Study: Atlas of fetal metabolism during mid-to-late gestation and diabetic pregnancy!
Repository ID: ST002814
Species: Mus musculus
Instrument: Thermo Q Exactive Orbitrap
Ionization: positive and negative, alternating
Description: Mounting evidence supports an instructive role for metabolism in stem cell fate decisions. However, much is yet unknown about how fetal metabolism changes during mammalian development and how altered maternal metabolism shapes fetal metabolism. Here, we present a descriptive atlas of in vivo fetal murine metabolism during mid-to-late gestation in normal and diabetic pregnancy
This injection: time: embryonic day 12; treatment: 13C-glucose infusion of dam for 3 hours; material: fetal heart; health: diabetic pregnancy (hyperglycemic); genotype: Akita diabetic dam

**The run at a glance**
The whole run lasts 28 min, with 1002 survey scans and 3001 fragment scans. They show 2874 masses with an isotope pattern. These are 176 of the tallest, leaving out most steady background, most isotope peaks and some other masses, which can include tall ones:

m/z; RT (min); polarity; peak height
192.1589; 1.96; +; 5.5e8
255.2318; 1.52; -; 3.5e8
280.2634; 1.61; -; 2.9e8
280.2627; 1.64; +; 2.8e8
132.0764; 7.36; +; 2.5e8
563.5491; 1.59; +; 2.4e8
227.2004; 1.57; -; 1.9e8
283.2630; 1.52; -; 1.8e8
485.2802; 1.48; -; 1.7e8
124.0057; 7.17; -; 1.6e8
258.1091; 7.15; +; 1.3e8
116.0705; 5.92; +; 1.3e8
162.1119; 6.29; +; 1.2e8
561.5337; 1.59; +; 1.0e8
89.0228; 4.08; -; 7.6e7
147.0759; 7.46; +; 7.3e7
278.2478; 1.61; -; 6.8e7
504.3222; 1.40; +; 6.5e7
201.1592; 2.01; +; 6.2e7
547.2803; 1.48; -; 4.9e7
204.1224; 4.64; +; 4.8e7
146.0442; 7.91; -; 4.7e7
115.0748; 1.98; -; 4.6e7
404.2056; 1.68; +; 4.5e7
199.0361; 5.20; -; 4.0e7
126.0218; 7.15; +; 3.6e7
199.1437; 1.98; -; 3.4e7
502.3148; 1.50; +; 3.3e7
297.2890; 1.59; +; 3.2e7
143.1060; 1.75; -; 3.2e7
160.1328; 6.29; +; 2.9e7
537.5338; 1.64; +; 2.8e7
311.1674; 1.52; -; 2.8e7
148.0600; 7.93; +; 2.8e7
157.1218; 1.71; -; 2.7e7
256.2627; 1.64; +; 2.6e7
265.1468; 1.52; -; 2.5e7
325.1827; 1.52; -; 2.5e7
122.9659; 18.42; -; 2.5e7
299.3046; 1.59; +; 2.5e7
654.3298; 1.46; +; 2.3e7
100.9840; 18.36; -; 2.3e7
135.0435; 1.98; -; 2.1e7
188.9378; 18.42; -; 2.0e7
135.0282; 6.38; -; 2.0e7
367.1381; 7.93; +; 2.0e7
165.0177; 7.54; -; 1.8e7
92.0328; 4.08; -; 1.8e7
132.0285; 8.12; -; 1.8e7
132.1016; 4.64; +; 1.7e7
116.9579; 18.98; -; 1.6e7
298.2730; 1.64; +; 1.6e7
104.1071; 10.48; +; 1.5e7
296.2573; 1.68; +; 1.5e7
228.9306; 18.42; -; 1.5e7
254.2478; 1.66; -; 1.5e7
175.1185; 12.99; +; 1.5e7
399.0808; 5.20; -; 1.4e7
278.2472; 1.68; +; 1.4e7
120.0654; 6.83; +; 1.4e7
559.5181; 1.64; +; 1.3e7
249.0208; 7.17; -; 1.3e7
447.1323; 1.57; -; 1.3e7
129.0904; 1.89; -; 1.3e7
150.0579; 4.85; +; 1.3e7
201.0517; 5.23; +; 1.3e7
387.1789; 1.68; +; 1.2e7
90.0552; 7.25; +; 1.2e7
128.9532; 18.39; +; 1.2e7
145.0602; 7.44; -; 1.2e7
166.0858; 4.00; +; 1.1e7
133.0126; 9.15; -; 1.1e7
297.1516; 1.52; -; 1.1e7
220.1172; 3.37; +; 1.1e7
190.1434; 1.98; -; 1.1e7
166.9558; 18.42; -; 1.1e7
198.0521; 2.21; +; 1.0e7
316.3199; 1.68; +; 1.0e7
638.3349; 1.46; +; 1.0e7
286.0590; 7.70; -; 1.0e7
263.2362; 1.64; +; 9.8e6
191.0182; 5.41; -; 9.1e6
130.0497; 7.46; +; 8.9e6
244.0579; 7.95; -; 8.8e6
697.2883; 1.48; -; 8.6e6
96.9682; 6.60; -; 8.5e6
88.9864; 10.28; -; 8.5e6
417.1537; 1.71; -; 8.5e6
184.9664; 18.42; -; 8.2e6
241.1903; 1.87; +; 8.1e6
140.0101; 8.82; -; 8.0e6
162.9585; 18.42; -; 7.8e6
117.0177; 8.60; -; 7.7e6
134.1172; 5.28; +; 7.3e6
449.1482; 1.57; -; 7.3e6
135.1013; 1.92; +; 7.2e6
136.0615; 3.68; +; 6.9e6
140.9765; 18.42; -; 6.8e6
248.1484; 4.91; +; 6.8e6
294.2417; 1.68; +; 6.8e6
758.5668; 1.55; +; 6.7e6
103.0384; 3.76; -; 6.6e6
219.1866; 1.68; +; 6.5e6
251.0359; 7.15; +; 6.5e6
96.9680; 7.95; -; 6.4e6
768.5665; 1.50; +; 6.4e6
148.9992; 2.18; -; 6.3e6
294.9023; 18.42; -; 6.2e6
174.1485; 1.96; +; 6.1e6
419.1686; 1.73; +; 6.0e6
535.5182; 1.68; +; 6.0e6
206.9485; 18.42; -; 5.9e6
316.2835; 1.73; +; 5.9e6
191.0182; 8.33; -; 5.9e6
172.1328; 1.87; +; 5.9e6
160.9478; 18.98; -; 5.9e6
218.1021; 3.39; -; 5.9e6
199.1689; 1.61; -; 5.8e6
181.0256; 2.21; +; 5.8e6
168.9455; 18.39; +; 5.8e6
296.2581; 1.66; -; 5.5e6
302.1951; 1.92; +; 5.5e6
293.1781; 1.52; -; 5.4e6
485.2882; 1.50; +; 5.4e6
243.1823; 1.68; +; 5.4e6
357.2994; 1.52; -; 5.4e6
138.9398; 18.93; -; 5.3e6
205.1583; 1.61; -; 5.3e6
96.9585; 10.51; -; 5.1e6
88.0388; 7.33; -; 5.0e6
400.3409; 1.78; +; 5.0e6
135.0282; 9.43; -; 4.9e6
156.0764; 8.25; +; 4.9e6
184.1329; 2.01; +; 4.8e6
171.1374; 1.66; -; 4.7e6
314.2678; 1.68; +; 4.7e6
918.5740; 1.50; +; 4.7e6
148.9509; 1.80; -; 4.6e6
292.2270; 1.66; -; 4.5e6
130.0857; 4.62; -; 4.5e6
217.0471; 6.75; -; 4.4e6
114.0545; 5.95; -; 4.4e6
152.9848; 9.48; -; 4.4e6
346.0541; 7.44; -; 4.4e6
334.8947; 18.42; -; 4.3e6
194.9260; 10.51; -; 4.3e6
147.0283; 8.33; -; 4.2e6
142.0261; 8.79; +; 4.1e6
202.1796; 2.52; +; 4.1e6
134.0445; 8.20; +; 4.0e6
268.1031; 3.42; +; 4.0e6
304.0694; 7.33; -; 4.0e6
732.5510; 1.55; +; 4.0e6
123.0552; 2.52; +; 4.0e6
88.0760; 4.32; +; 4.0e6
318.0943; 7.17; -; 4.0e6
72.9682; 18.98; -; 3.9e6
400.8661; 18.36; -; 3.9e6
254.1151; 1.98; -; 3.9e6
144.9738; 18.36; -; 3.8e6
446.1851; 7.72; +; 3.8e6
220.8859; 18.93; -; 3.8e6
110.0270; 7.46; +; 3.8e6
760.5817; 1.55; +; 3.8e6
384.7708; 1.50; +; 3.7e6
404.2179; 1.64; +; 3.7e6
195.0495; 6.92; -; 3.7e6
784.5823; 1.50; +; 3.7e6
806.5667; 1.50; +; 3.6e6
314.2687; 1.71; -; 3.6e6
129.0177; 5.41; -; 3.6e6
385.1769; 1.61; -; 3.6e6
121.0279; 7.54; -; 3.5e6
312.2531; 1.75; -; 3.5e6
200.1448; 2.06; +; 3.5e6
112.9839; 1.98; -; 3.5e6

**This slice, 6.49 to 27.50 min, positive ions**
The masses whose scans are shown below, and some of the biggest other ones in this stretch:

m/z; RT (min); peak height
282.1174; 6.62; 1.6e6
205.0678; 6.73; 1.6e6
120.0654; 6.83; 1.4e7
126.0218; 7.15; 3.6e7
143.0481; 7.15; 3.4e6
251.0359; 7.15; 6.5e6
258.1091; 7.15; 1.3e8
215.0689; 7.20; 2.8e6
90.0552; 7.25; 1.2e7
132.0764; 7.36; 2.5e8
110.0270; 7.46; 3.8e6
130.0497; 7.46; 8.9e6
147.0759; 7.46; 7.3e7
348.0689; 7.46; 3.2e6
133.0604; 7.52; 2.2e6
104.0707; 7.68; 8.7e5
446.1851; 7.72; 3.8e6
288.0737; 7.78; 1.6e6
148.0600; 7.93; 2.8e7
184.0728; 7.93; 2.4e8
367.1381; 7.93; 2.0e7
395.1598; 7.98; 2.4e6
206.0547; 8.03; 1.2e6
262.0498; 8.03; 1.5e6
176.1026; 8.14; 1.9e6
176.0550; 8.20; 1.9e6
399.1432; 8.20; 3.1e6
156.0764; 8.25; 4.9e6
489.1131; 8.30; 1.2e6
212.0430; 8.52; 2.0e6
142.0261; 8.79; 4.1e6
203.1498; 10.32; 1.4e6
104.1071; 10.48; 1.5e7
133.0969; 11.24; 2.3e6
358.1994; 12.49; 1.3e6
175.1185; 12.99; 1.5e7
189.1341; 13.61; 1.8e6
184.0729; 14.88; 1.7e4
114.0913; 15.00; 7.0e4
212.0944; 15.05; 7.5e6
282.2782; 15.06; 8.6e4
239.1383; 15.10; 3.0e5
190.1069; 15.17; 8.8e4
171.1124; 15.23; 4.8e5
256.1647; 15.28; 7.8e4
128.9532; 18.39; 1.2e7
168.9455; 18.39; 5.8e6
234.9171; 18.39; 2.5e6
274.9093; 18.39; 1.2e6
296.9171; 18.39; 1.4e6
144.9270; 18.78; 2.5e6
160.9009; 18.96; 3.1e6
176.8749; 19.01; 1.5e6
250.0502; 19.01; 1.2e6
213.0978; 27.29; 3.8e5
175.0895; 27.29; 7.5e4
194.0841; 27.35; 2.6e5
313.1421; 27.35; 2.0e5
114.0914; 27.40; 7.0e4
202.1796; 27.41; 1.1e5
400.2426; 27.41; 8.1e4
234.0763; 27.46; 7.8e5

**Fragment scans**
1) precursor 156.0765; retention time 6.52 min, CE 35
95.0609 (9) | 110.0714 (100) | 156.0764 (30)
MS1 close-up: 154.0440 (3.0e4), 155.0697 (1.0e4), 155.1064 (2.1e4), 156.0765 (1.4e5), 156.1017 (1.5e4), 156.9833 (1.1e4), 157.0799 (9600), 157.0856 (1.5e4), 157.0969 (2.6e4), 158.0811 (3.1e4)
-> Best structure, with high confidence: histidine, NC(Cc1c[nH]cn1)C(=O)O (C6H9N3O2, [M+H]+).
Chance of each structure for C6H9N3O2 [M+H]+: histidine, NC(Cc1c[nH]cn1)C(=O)O, p=0.95 | not listed, p=0.05
Assigned peaks: 156.0764 C6H10N3O2+ precursor | 110.0714 C5H8N3+ histidine immonium | 95.0609 C5H7N2+

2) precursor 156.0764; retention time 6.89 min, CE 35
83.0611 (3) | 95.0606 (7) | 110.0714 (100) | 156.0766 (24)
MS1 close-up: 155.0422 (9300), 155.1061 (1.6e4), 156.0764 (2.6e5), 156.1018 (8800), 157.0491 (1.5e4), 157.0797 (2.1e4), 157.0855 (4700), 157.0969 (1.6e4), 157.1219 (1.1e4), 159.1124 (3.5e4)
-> Best structure, with high confidence: histidine, NC(Cc1c[nH]cn1)C(=O)O (C6H9N3O2, [M+H]+).
Chance of each structure for C6H9N3O2 [M+H]+: histidine, NC(Cc1c[nH]cn1)C(=O)O, p=0.90 | not listed, p=0.10
Assigned peaks: 156.0766 C6H10N3O2+ precursor | 110.0714 C5H8N3+ histidine immonium | 95.0606 C5H7N2+

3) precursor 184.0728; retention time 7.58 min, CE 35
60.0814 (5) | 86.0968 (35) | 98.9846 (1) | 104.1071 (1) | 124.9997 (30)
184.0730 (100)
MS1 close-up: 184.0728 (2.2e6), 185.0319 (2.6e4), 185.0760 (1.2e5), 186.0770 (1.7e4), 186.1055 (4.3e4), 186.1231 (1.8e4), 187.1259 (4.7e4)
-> Composition C5H15NO4P+; not identified further.
Assigned peaks: 184.0730 C5H15NO4P+ precursor | 124.9997 C2H6O4P+ | 86.0968 C5H12N+ | 60.0814 C3H10N+

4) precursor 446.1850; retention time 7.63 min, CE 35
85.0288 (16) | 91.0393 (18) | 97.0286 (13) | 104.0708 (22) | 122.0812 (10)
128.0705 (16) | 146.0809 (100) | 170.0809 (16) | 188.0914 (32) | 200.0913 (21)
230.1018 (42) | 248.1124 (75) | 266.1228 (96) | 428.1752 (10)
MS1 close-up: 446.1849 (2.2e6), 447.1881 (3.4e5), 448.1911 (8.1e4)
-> Composition C16H32NO13+; not identified further.
Assigned peaks: 428.1752 C16H30NO12+ | 266.1228 C10H20NO7+ | 248.1124 C10H18NO6+ | 230.1018 C10H16NO5+ | 200.0913 C9H14NO4+ | 188.0914 C8H14NO4+ | 170.0809 C8H12NO3+ | 146.0809 C6H12NO3+ | 128.0705 C6H10NO2+ | 122.0812 C4H12NO3+ | 104.0708 C4H10NO2+ | 97.0286 C5H5O2+ | 91.0393 C3H7O3+ | 85.0288 C4H5O2+

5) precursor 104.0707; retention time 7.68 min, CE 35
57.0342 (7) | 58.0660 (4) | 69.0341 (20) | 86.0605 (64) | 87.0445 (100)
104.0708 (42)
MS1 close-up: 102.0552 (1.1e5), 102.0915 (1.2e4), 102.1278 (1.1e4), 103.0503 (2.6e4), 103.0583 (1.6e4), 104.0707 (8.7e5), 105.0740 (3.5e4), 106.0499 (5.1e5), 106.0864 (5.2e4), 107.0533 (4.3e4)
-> Composition C4H10NO2+; not identified further.
Assigned peaks: 104.0708 C4H10NO2+ precursor | 87.0445 C4H7O2+ | 86.0605 C4H8NO+ | 69.0341 C4H5O+ | 58.0660 C3H8N+ | 57.0342 C3H5O+

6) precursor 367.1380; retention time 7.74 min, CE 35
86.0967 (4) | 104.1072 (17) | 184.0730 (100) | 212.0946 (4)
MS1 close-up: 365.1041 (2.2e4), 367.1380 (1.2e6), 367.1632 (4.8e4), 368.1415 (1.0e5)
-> Composition C10H29N2O8P2+; not identified further. This ion alone may not settle the call.
Assigned peaks: 184.0730 C5H15NO4P+ | 104.1072 C5H14NO+

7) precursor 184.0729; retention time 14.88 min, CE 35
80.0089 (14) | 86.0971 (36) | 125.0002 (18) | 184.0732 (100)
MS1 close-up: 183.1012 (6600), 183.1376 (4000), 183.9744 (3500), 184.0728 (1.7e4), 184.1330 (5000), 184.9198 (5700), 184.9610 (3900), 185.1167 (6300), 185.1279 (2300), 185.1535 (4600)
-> Composition C5H15NO4P+; not identified further. Class: Organic phosphoric acids and derivatives.
Assigned peaks: 184.0732 C5H15NO4P+ precursor | 125.0002 C2H6O4P+ | 86.0971 C5H12N+

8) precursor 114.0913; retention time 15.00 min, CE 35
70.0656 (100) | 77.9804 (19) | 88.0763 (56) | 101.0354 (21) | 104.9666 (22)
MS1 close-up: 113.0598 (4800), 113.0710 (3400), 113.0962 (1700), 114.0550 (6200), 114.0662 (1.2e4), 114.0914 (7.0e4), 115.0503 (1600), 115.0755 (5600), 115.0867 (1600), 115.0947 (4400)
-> Composition C6H12NO+; not identified further.
Chance of each structure for C6H11NO [M+H]+: 2,4,5-trimethyl-2,5-dihydro-1,3-oxazole, CC1=NC(C)OC1C, p=0.26 | not listed, p=0.74
Assigned peaks: 88.0763 C4H10NO+ | 70.0656 C4H8N+

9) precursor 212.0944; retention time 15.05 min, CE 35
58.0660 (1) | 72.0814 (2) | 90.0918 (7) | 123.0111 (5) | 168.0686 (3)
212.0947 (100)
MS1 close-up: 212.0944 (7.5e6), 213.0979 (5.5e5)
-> Composition C7H18NO4S+; not identified further. Class: Organic sulfonic acids and derivatives.
Assigned peaks: 212.0947 C7H18NO4S+ precursor | 168.0686 C5H14NO3S+ | 123.0111 C3H7O3S+ | 90.0918 C4H12NO+ | 72.0814 C4H10N+ | 58.0660 C3H8N+

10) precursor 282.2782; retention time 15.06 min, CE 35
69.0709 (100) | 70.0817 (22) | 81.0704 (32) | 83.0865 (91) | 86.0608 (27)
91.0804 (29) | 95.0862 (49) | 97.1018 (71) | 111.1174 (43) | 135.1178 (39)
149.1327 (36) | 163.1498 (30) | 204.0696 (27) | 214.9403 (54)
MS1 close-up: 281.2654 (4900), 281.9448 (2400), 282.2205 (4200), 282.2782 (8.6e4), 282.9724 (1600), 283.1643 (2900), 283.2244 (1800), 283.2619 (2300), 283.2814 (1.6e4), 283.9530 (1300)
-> Composition C18H36NO+; not identified further.
Assigned peaks: 149.1327 C11H17+ | 135.1178 C10H15+ | 111.1174 C8H15+ | 97.1018 C7H13+ | 95.0862 C7H11+ | 86.0608 C4H8NO+ | 83.0865 C6H11+ | 81.0704 C6H9+ | 69.0709 C5H9+

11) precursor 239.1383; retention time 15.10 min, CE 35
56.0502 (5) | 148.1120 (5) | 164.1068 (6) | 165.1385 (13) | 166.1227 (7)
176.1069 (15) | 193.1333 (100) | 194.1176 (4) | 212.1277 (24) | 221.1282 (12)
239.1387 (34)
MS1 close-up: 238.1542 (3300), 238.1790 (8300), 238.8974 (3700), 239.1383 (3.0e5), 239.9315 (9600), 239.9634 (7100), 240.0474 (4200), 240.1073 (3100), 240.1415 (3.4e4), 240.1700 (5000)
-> Composition C12H19N2O3+; not identified further.
Chance of each structure for C12H18N2O3 [M+H]+: O=C(O)C1C2CNCC(C2)C2CCCC(=O)N21, p=0.04 | 2-amino-6-(2-formyl-5-methylpyrrol-1-yl)hexanoic acid, Cc1ccc(C=O)n1CCCCC(N)C(=O)O (in silico), p=0.04 | O=C(O)C1CC2(CN1)CC1(CCCC1)NC2=O, p=0.03 | not listed, p=0.89
Assigned peaks: 239.1387 C12H19N2O3+ precursor | 221.1282 C12H17N2O2+ | 212.1277 C11H18NO3+ | 194.1176 C11H16NO2+ | 193.1333 C11H17N2O+ | 176.1069 C11H14NO+ | 166.1227 C10H16NO+ | 165.1385 C10H17N2+ | 164.1068 C10H14NO+ | 148.1120 C10H14N+ | 56.0502 C3H6N+

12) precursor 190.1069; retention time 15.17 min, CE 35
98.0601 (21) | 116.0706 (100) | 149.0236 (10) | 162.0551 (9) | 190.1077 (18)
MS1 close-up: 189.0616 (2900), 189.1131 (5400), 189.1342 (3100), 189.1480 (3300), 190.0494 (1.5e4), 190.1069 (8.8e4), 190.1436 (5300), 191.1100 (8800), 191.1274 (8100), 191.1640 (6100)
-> Composition C8H16NO4+; not identified further.
Assigned peaks: 190.1077 C8H16NO4+ precursor | 116.0706 C5H10NO2+ | 98.0601 C5H8NO+

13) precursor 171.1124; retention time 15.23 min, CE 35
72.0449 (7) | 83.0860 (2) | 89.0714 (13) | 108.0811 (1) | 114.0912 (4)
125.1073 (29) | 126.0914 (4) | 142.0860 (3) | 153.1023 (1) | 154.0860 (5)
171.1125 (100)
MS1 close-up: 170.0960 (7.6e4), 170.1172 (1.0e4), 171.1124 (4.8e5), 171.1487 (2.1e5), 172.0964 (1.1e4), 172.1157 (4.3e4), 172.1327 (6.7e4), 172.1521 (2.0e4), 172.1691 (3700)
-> Composition C8H15N2O2+; not identified further.
Chance of each structure for C8H14N2O2 [M+H]+: 1,5-diazecane-2,6-dione, O=C1CCCCNC(=O)CCN1, p=0.10 | not listed, p=0.90
Assigned peaks: 171.1125 C8H15N2O2+ precursor | 154.0860 C8H12NO2+ | 153.1023 C8H13N2O+ | 142.0860 C7H12NO2+ | 126.0914 C7H12NO+ | 125.1073 C7H13N2+ | 114.0912 C6H12NO+ | 108.0811 C7H10N+ | 89.0714 C3H9N2O+ | 83.0860 C6H11+ | 72.0449 C3H6NO+

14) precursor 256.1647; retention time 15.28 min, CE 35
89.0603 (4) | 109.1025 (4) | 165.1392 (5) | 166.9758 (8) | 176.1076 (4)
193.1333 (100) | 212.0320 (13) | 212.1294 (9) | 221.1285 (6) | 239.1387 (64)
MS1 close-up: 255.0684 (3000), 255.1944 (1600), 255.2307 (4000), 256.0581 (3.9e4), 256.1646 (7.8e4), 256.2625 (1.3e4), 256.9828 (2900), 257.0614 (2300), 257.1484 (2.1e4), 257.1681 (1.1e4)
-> Likely formula C12H18N2O3 ([M+NH4]+, ion C12H22N3O3+).
Assigned peaks: 239.1387 C12H19N2O3+ | 221.1285 C12H17N2O2+ | 212.1294 C11H18NO3+ | 193.1333 C11H17N2O+ | 176.1076 C11H14NO+ | 165.1392 C10H17N2+

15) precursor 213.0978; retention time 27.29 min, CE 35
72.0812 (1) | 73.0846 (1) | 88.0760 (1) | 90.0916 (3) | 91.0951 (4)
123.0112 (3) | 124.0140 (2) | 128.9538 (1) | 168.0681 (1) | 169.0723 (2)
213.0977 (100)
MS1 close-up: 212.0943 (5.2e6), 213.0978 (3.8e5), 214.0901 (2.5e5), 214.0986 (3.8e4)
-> Composition C7H18NO4S+; not identified further. The selected precursor is its M+1 isotope peak.

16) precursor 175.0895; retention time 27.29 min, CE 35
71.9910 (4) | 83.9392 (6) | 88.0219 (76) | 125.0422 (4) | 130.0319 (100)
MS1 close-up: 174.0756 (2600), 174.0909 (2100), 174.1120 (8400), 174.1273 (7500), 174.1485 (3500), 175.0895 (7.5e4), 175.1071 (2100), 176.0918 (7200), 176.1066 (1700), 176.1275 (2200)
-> [M+H]+ of C7H14N2OS; best candidate, uncertain: N,N-dimethylmorpholine-4-carbothioamide, CN(C)C(=S)N1CCOCC1. A better scan would help confirm this.
Chance of each structure for C7H14N2OS [M+H]+: N,N-dimethylmorpholine-4-carbothioamide, CN(C)C(=S)N1CCOCC1, p=0.55 | not listed, p=0.45
Assigned peaks: 130.0319 C5H8NOS+ | 88.0219 C3H6NS+ | 71.9910 C2H2NS+

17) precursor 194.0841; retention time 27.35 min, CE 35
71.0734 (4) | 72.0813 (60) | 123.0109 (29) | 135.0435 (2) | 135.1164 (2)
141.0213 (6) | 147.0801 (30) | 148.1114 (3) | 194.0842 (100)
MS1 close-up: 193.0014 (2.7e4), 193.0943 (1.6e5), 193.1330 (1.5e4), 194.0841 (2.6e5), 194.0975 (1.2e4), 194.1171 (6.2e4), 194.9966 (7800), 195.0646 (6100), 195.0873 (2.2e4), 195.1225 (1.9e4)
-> Ion formula probably C7H16NO3S+.
Assigned peaks: 194.0842 C7H16NO3S+ precursor | 123.0109 C3H7O3S+ | 72.0813 C4H10N+

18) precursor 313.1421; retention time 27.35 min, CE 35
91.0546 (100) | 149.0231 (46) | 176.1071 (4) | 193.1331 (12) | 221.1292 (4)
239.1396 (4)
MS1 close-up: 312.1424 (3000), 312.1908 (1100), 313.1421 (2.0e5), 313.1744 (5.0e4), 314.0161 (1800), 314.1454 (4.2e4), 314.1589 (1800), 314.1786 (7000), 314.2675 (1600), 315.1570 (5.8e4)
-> Likely Benzyl butyl phthalate, CCCCOC(=O)c1ccccc1C(=O)OCc1ccccc1 or a close isomer (C19H20O4, [M+H]+). Class: Benzene and substituted derivatives.
Assigned peaks: 149.0231 C8H5O3+ | 91.0546 C7H7+

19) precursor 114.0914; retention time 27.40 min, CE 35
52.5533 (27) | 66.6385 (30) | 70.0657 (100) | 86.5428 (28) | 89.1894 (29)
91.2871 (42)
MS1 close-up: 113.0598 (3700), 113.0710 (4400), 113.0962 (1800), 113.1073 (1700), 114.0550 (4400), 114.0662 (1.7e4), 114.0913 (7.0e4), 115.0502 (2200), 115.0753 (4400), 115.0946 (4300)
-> Composition C6H12NO+; not identified further. A better scan would help confirm this. Much of the strong signal is not assigned to this ion.

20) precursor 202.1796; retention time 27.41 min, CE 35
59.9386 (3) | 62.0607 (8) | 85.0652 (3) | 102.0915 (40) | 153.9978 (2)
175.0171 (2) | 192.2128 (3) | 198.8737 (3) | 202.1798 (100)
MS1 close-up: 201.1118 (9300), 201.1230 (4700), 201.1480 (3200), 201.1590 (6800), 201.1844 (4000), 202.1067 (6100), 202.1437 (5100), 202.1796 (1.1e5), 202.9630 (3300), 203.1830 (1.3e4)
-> [M+H]+ of C11H23NO2, probably 4-Hydroxy-1-(2-hydroxyethyl)-2,2,6,6-tetramethylpiperidine, CC1(C)CC(O)CC(C)(C)N1CCO.
Chance of each structure for C11H23NO2 [M+H]+: 4-Hydroxy-1-(2-hydroxyethyl)-2,2,6,6-tetramethylpiperidine, CC1(C)CC(O)CC(C)(C)N1CCO, p=0.76 | 1-(2-hydroxyethyl)-2,2,5,6-tetramethylpiperidin-4-ol, CC1C(O)CC(C)(C)N(CCO)C1C, p=0.04 | 1-(2-hydroxyethyl)-2,2,5,5-tetramethylpiperidin-4-ol, CC1(C)CN(CCO)C(C)(C)CC1O, p=0.04 | not listed, p=0.16
Assigned peaks: 202.1798 C11H24NO2+ precursor | 102.0915 C5H12NO+ | 85.0652 C5H9O+ | 62.0607 C2H8NO+

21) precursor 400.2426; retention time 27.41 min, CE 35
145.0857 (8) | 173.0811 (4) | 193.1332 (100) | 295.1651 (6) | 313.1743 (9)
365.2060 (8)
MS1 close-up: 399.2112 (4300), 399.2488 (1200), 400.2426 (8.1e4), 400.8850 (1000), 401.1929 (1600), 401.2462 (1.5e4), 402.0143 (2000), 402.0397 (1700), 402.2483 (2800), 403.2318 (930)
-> Tentative formulas, best first: C19H34N3O6+ 0.80. Top candidate: [M+H]+ of C19H33N3O6. Assuming C19H34N3O6+: assigned ions: 365.2060 C19H29N2O5+, 295.1651 C15H23N2O4+, 193.1332 C11H17N2O+, 173.0811 C8H13O4+, 145.0857 C7H13O3+.

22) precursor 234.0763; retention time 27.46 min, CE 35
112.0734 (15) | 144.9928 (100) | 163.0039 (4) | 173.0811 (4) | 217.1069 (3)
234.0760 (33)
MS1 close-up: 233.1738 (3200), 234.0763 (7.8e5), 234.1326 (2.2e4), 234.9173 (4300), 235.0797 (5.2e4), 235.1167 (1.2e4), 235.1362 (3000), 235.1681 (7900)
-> [M+Na]+ of C7H17NO4S; best candidate, uncertain: C[N+](C)(CCO)CCCS(=O)(=O)[O-].
Chance of each structure for C7H17NO4S [M+Na]+: C[N+](C)(CCO)CCCS(=O)(=O)[O-], p=0.58 | not listed, p=0.42
Assigned peaks: 234.0760 C7H17NNaO4S+ precursor | 163.0039 C3H8NaO4S+ | 144.9928 C3H6NaO3S+ | 112.0734 C4H11NNaO+

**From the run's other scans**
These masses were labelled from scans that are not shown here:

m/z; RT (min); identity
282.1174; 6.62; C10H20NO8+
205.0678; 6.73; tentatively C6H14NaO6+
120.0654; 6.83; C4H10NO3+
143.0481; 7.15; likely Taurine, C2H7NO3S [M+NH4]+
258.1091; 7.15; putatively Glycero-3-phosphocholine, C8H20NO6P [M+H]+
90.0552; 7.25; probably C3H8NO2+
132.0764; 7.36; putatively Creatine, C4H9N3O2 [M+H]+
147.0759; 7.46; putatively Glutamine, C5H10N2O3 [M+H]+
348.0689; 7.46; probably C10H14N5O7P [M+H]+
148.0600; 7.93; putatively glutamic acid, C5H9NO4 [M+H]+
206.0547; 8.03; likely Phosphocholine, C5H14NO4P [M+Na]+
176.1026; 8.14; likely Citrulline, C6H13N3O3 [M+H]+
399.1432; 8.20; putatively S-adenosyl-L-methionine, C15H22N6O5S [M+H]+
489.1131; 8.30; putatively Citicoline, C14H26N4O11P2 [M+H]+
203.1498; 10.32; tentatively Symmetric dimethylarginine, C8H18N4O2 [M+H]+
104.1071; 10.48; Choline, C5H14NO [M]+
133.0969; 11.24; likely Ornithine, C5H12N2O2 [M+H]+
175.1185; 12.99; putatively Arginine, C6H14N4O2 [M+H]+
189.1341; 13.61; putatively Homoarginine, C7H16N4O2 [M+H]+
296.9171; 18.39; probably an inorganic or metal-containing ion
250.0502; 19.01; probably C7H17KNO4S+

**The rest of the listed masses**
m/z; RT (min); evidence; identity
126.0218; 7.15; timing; probably [M+H]+ of the molecule that gives 143.0481 (likely Taurine)
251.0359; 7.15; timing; probably [2M+H]+ of the molecule that gives 143.0481 (likely Taurine)
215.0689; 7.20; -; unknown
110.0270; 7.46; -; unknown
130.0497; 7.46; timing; probably [M+H-NH3]+ of the molecule that gives 147.0759 (putatively Glutamine)
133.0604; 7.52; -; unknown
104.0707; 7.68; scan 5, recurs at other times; C4H10NO2+ (perhaps background, or a peak's tail)
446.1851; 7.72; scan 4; C16H32NO13+
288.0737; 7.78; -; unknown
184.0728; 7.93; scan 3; C5H15NO4P+
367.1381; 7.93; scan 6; probably C10H29N2O8P2+
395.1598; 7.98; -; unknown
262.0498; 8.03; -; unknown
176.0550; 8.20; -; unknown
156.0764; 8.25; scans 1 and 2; histidine, C6H9N3O2 [M+H]+
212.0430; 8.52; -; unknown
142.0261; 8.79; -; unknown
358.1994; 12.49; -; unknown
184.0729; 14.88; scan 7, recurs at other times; C5H15NO4P+ (perhaps background, or a peak's tail)
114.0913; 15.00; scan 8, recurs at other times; C6H12NO+ (perhaps background, or a peak's tail)
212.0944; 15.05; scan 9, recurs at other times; C7H18NO4S+ (perhaps background, or a peak's tail)
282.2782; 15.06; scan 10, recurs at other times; C18H36NO+ (perhaps background, or a peak's tail)
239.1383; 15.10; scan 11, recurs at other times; C12H19N2O3+ (perhaps background, or a peak's tail)
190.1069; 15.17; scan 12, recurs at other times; C8H16NO4+ (perhaps background, or a peak's tail)
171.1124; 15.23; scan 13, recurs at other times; C8H15N2O2+ (perhaps background, or a peak's tail)
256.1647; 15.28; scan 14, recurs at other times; probably C12H18N2O3 [M+NH4]+ (perhaps background, or a peak's tail)
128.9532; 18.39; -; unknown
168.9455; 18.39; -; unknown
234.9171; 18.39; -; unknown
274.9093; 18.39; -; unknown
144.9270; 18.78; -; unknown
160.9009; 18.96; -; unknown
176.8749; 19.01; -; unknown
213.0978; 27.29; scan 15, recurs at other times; perhaps an isotope peak of C7H18NO4S+ (perhaps background, or a peak's tail)
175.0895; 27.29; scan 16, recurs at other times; tentatively N,N-dimethylmorpholine-4-carbothioamide, C7H14N2OS [M+H]+ (perhaps background, or a peak's tail)
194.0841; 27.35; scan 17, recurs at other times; tentatively C7H16NO3S+ (perhaps background, or a peak's tail)
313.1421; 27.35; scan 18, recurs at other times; likely Benzyl butyl phthalate or an isomer, C19H20O4 [M+H]+, usually a lab contaminant (perhaps background, or a peak's tail)
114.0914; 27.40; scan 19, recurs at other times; probably C6H12NO+ (the spectrum may be mixed) (perhaps background, or a peak's tail)
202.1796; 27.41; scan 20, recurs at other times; likely 4-Hydroxy-1-(2-hydroxyethyl)-2,2,6,6-tetramethylpiperidine, C11H23NO2 [M+H]+, usually a lab contaminant (perhaps background, or a peak's tail)
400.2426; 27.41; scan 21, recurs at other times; unknown (perhaps background, or a peak's tail)
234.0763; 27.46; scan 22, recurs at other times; tentatively C[N+](C)(CCO)CCCS(=O)(=O)[O-], C7H17NO4S [M+Na]+, usually a lab contaminant (perhaps background, or a peak's tail)

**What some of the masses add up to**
- At 7.15 min, 3 masses probably come from one molecule, likely Taurine (C2H7NO3S): 143.0481 [M+NH4]+, 126.0218 [M+H]+ and 251.0359 [2M+H]+.
- At 7.46 min, 2 masses probably come from one molecule, putatively Glutamine (C5H10N2O3): 147.0759 [M+H]+ and 130.0497 [M+H-NH3]+.